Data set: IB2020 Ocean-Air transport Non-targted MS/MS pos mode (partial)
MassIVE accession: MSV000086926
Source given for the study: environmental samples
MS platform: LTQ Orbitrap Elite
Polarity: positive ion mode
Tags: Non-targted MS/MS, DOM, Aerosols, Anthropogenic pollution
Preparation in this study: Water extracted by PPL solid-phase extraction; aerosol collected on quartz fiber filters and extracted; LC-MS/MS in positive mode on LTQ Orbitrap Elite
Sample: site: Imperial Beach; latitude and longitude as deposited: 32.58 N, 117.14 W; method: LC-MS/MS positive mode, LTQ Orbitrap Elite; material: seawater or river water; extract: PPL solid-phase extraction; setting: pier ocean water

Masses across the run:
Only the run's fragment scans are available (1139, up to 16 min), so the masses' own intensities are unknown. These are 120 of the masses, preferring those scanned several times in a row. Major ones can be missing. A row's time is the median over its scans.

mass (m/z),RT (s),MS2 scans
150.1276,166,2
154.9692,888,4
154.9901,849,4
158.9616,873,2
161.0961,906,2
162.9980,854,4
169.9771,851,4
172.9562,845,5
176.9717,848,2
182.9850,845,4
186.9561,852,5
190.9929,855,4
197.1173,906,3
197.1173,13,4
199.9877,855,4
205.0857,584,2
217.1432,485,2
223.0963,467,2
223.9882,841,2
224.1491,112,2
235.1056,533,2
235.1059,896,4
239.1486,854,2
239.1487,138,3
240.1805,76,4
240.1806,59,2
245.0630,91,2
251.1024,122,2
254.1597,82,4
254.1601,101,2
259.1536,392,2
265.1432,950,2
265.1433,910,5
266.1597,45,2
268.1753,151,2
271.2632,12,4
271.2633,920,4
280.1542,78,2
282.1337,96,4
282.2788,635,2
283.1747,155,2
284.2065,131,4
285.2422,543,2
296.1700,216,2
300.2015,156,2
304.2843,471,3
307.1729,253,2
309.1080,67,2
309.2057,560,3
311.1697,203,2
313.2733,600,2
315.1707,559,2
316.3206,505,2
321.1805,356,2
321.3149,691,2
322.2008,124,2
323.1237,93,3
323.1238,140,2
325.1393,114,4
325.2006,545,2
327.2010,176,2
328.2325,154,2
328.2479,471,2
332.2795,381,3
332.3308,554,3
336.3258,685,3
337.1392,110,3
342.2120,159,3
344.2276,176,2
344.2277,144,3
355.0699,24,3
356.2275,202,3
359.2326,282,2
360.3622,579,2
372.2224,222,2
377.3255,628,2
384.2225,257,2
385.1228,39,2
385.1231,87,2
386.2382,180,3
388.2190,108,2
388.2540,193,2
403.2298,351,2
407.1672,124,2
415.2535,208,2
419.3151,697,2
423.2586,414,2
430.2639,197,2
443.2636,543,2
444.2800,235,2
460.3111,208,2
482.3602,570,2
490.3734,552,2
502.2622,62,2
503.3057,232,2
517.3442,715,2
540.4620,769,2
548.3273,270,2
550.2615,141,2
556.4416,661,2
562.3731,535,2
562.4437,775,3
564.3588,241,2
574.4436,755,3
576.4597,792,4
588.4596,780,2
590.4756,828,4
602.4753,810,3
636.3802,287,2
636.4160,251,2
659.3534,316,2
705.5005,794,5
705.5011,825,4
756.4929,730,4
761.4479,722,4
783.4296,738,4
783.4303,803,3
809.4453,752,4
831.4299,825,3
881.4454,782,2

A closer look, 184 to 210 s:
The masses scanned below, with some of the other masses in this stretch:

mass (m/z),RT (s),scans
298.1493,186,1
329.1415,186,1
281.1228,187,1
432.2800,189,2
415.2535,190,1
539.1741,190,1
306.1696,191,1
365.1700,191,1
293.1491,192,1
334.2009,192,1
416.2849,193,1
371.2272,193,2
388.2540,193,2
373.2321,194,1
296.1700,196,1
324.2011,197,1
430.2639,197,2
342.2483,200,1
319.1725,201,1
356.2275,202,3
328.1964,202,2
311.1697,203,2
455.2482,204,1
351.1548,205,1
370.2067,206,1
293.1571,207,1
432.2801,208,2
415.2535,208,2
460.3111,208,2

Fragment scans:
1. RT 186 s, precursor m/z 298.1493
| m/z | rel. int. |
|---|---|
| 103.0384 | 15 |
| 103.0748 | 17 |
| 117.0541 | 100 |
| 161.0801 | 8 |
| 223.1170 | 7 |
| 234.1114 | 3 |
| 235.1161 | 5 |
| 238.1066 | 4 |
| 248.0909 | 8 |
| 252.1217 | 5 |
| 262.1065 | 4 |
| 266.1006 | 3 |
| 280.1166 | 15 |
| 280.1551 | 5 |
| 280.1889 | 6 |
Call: Tentatively COC(=O)COCCOCCOCCOCC(=O)O (C11H20O8, [M+NH4]+). Likely class: Carboxylic acids and derivatives.
Peaks: 103.0384 C4H7O3+ | 103.0748 C5H11O2+ | 117.0541 C5H9O3+ | 161.0801 C7H13O4+ | 223.1170 C9H19O6+ (C2H5NO2 lost) | 235.1161 C10H19O6+ (CH5NO2 lost)
Structure candidates for C11H20O8 [M+NH4]+, most likely first: COC(=O)COCCOCCOCCOCC(=O)O: 55% | something else: 45%

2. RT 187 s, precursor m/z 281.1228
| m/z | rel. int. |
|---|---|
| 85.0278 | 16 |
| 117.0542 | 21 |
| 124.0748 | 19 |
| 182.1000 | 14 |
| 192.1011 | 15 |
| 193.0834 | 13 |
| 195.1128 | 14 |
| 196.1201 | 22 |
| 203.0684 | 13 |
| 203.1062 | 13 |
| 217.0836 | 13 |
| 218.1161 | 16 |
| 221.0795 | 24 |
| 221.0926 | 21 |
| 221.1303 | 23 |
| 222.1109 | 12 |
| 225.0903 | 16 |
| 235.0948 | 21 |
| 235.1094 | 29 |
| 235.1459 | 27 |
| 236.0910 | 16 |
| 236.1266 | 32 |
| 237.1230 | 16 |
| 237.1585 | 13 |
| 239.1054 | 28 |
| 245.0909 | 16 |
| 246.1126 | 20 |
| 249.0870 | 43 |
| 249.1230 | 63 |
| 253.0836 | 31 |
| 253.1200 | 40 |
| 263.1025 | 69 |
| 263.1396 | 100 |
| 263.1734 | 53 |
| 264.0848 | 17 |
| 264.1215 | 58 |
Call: Appears at about the same time as scan 1, and the two masses fit one molecule, C11H20O8, as [M+NH4]+ there and [M+H]+ here. So this ion is probably C11H21O8+.

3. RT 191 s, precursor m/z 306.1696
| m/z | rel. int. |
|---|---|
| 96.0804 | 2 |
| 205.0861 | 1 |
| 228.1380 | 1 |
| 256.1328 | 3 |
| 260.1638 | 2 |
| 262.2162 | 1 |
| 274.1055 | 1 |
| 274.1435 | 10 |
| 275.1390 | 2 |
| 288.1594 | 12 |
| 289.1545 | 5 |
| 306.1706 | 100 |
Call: Mass differences fit CH4O to 274.1435, CH2O2 to 260.1638. Small ions: 96.0804 C6H10N+. No confident formula. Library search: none.

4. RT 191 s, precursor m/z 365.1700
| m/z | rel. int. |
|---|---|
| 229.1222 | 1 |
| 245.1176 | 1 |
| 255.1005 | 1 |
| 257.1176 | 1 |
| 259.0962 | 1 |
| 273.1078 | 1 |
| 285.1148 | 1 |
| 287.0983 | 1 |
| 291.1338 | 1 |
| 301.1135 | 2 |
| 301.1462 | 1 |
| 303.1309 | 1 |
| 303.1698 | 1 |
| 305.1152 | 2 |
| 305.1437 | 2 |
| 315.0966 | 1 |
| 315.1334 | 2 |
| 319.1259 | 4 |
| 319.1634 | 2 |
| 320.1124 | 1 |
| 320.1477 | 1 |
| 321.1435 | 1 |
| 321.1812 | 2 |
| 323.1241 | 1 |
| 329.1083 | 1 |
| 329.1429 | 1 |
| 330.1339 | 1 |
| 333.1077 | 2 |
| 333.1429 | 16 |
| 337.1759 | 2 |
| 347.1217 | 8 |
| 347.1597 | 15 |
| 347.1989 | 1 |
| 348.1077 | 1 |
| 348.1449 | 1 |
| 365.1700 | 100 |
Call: Composition C18H25N2O6+; not identified further.

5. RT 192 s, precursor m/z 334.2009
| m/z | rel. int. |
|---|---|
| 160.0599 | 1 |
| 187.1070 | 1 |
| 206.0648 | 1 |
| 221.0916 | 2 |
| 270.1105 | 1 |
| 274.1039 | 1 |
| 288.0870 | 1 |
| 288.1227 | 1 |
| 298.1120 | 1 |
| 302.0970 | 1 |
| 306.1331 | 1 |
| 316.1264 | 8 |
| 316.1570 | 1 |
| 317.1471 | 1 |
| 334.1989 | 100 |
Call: Composition C19H28NO4+; not identified further. This scan alone may not settle the call.

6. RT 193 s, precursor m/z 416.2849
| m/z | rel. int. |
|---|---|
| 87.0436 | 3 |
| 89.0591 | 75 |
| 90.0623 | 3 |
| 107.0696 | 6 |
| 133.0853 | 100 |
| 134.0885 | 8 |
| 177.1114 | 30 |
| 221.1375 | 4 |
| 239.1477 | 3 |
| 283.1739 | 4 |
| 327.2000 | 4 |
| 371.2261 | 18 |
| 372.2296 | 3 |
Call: Likely formula C18H38O9 ([M+NH4]+, ion C18H42NO9+). Likely class: Organooxygen compounds.
Peaks: 89.0591 C4H9O2+ | 107.0696 C4H11O3+ | 133.0853 C6H13O3+ | 177.1114 C8H17O4+ | 283.1739 C12H27O7+ | 327.2000 C14H31O8+ (C4H11NO lost) | 371.2261 C16H35O9+ (C2H7N lost)
Structure candidates for C18H38O9 [M+NH4]+, most likely first: 3,6,9,12,15,18,21,24-octaoxahexacosan-1-ol, CCOCCOCCOCCOCCOCCOCCOCCOCCO: 41% | something else: 59%

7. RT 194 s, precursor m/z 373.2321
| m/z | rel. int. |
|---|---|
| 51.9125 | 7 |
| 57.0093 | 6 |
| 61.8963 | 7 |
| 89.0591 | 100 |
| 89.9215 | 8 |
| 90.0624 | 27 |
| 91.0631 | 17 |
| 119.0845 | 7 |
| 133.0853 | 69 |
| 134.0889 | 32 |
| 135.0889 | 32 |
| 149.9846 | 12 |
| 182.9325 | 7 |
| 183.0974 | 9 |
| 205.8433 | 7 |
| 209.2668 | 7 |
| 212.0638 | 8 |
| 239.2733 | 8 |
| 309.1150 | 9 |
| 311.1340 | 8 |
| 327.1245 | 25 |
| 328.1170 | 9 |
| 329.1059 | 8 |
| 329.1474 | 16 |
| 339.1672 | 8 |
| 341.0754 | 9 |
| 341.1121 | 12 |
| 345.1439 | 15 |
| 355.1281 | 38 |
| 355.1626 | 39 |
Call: Small ions: 133.0853 C6H13O3+, 119.0845 C9H11+, 89.0591 C4H9O2+. No confident formula. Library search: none.

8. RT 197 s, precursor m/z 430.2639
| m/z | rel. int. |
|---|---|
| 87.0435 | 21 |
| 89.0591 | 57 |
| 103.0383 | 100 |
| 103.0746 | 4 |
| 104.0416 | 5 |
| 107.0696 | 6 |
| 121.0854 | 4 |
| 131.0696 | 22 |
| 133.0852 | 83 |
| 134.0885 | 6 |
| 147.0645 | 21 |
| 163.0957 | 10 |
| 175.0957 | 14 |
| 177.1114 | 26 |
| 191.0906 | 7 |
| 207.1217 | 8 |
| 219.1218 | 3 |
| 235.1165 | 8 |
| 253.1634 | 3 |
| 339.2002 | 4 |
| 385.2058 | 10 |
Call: Tentatively CCOC(=O)COCCOCCOCCOCCOCCOCCOCCO (C18H36O10, [M+NH4]+). Likely class: Carboxylic acids and derivatives.
Peaks: 87.0435 C4H7O2+ | 89.0591 C4H9O2+ | 103.0383 C4H7O3+ | 103.0746 C5H11O2+ | 107.0696 C4H11O3+ | 131.0696 C6H11O3+ | 133.0852 C6H13O3+ | 147.0645 C6H11O4+ | 163.0957 C7H15O4+ | 175.0957 C8H15O4+ | 177.1114 C8H17O4+ | 191.0906 C8H15O5+ | 207.1217 C9H19O5+ | 235.1165 C10H19O6+ | 339.2002 C15H31O8+ (C3H9NO2 lost) | 385.2058 C16H33O10+ (C2H7N lost)
Structure candidates for C18H36O10 [M+NH4]+, most likely first: CCOC(=O)COCCOCCOCCOCCOCCOCCOCCO: 68% | COC(=O)CCOCCOCCOCCOCCOCCOCCOCCO: 5% | something else: 27%

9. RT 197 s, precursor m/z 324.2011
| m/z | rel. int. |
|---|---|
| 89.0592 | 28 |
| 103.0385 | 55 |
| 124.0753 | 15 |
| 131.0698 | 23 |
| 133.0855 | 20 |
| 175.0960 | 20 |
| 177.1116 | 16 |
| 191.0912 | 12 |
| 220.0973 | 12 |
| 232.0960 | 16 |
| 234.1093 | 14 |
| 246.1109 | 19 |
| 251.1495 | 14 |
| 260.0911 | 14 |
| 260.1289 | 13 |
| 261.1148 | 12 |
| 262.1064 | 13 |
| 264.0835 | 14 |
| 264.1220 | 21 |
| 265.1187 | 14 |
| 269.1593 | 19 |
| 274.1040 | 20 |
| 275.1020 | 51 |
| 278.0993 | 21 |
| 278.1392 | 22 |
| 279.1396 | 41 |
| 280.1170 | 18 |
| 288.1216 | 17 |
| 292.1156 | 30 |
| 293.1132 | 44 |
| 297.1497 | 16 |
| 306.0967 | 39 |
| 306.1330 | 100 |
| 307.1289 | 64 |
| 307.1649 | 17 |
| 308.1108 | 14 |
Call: Small ions: 133.0855 C6H13O3+, 131.0698 C6H11O3+, 124.0753 C7H10NO+, 103.0385 C4H7O3+, 89.0592 C4H9O2+. No confident formula. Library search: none.

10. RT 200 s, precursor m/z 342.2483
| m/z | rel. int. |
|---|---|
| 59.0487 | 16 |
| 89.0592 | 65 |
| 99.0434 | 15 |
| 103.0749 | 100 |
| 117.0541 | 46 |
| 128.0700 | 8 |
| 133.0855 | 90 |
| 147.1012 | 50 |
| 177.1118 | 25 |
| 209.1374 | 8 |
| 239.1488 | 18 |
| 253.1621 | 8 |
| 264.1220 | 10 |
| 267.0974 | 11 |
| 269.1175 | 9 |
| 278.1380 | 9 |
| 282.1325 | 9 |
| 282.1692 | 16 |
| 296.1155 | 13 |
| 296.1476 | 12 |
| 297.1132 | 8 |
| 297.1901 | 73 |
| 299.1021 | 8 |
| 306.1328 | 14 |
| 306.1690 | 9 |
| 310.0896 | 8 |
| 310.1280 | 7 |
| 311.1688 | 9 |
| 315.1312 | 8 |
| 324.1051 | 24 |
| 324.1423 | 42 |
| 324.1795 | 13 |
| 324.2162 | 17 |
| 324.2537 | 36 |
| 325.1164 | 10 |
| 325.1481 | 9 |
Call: Likely formula C15H32O7 ([M+NH4]+, ion C15H36NO7+).
Peaks: 59.0487 C3H7O+ | 89.0592 C4H9O2+ | 99.0434 C5H7O2+ | 103.0749 C5H11O2+ | 117.0541 C5H9O3+ | 133.0855 C6H13O3+ | 147.1012 C7H15O3+ | 177.1118 C8H17O4+ | 209.1374 C9H21O5+ | 297.1901 C13H29O7+ (C2H7N lost)

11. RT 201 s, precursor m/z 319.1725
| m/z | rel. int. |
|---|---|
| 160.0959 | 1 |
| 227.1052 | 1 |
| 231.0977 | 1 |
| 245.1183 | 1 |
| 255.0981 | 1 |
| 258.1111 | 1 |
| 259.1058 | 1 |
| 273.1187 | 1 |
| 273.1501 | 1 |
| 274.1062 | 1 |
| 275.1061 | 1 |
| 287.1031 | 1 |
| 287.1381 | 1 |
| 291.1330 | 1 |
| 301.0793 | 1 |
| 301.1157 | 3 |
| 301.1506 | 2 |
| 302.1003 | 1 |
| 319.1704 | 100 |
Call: Reads as calcium adduct ion (CaC13H31N2O2S+).

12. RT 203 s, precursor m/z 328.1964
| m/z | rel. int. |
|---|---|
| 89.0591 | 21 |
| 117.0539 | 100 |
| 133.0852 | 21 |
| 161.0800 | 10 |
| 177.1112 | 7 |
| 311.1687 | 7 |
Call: Likely COC(=O)COCCOCCOCCOCCOCCO (C13H26O8, [M+NH4]+). Likely class: Carboxylic acids and derivatives.
Peaks: 89.0591 C4H9O2+ | 117.0539 C5H9O3+ | 133.0852 C6H13O3+ | 161.0800 C7H13O4+ | 177.1112 C8H17O4+ | 311.1687 C13H27O8+ (NH3 lost)
Structure candidates for C13H26O8 [M+NH4]+, most likely first: COC(=O)COCCOCCOCCOCCOCCO: 73% | something else: 27%

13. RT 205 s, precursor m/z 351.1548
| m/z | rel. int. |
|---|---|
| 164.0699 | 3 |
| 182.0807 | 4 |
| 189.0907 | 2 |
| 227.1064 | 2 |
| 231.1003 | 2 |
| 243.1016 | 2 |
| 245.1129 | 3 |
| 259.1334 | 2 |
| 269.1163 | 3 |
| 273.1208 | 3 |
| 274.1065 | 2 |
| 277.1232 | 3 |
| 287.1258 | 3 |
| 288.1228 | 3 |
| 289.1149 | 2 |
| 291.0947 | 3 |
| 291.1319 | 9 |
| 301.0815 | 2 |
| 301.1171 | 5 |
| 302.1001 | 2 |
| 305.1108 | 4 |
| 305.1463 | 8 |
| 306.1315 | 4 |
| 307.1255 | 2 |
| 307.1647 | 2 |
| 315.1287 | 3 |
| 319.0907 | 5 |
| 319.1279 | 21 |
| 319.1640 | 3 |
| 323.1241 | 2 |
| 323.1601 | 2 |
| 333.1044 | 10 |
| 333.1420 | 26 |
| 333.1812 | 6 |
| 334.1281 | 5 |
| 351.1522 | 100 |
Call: Best ion formula, uncertain: C17H23N2O6+.
Peaks: 164.0699 C9H10NO2+ | 182.0807 C9H12NO3+ | 189.0907 C12H13O2+ | 227.1064 C15H15O2+ | 231.1003 C14H15O3+ | 245.1129 C10H17N2O5+ | 274.1065 C15H16NO4+ (C2H7NO2 lost) | 291.1319 C15H19N2O4+ (C2H4O2 lost) | 301.1171 C16H17N2O4+ | 302.1001 C16H16NO5+ | 305.1108 C15H17N2O5+ (C2H6O lost) | 306.1315 C16H20NO5+ (CH3NO lost) | 319.1279 C16H19N2O5+ (CH4O lost) | 333.1420 C17H21N2O5+ (H2O lost) | 351.1522 C17H23N2O6+ (precursor)

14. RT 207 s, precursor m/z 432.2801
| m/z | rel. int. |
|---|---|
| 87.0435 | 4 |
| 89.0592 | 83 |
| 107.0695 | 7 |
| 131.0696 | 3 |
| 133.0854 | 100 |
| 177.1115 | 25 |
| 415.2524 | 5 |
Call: Likely Nonaethylene glycol, OCCOCCOCCOCCOCCOCCOCCOCCOCCO (C18H38O10, [M+NH4]+). Likely class: Organooxygen compounds.
Peaks: 89.0592 C4H9O2+ | 107.0695 C4H11O3+ | 133.0854 C6H13O3+ | 177.1115 C8H17O4+ | 415.2524 C18H39O10+ (NH3 lost)
Structure candidates for C18H38O10 [M+NH4]+, most likely first: Nonaethylene glycol, OCCOCCOCCOCCOCCOCCOCCOCCOCCO: 88% | something else: 12%

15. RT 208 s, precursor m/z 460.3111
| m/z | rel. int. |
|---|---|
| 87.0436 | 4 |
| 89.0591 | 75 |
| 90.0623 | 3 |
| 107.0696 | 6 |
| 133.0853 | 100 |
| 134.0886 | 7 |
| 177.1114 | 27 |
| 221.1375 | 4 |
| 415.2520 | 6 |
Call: Tentatively PEG-10EO, CCOCCOCCOCCOCCOCCOCCOCCOCCOCCO (C20H42O10, [M+NH4]+). Likely class: Organooxygen compounds.
Peaks: 89.0591 C4H9O2+ | 107.0696 C4H11O3+ | 133.0853 C6H13O3+ | 177.1114 C8H17O4+ | 415.2520 C18H39O10+ (C2H7N lost)
Structure candidates for C20H42O10 [M+NH4]+, most likely first: PEG-10EO, CCOCCOCCOCCOCCOCCOCCOCCOCCOCCO: 55% | something else: 45%

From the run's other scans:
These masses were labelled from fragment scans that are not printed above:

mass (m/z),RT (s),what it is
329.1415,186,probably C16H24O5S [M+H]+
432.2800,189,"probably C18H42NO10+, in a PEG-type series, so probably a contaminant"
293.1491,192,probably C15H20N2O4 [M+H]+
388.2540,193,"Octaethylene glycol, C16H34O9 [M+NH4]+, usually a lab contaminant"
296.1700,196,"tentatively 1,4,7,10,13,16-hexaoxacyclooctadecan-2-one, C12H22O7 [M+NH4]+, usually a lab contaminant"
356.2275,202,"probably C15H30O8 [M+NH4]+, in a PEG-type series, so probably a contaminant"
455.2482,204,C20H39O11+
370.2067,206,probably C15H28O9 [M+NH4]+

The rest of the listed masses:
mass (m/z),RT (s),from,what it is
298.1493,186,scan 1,"tentatively COC(=O)COCCOCCOCCOCC(=O)O, C11H20O8 [M+NH4]+, usually a lab contaminant"
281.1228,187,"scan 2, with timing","probably [M+H]+ of the molecule that gives 298.1493 (tentatively COC(=O)COCCOCCOCCOCC(=O)O), usually a lab contaminant"
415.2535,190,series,"probably an ethoxylated polymer, one of a series with steps of C2H4O"
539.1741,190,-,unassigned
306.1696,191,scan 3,unassigned
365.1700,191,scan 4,probably C18H25N2O6+
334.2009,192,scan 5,probably C19H28NO4+
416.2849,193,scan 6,"probably C18H38O9 [M+NH4]+, in a PEG-type series, so probably a contaminant"
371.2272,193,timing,"probably [M+H]+ of the molecule that gives 388.2540 (Octaethylene glycol), usually a lab contaminant"
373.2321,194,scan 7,unassigned
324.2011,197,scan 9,unassigned
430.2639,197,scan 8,"tentatively CCOC(=O)COCCOCCOCCOCCOCCOCCOCCO, C18H36O10 [M+NH4]+, usually a lab contaminant"
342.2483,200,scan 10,probably C15H32O7 [M+NH4]+
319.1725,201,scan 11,probably a calcium adduct ion
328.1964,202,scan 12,"likely COC(=O)COCCOCCOCCOCCOCCO, C13H26O8 [M+NH4]+, usually a lab contaminant"
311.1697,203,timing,"probably [M+H]+ of the molecule that gives 328.1964 (likely COC(=O)COCCOCCOCCOCCOCCO), usually a lab contaminant"
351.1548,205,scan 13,tentatively C17H23N2O6+
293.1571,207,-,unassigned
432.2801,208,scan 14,"likely Nonaethylene glycol, C18H38O10 [M+NH4]+, usually a lab contaminant"
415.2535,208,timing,"probably [M+H]+ of the molecule that gives 432.2801 (likely Nonaethylene glycol), usually a lab contaminant"
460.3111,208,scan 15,"tentatively PEG-10EO, C20H42O10 [M+NH4]+, usually a lab contaminant"

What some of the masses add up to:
- At 186 s, 2 masses probably come from one molecule, tentatively COC(=O)COCCOCCOCCOCC(=O)O (C11H20O8), usually a lab contaminant: 298.1493 [M+NH4]+ and 281.1228 [M+H]+.
- At 193 s, 2 masses probably come from one molecule, Octaethylene glycol (C16H34O9), usually a lab contaminant: 388.2540 [M+NH4]+ and 371.2272 [M+H]+.
- At 202 s, 2 masses probably come from one molecule, likely COC(=O)COCCOCCOCCOCCOCCO (C13H26O8), usually a lab contaminant: 328.1964 [M+NH4]+ and 311.1697 [M+H]+.
- At 208 s, 2 masses probably come from one molecule, likely Nonaethylene glycol (C18H38O10), usually a lab contaminant: 432.2801 [M+NH4]+ and 415.2535 [M+H]+.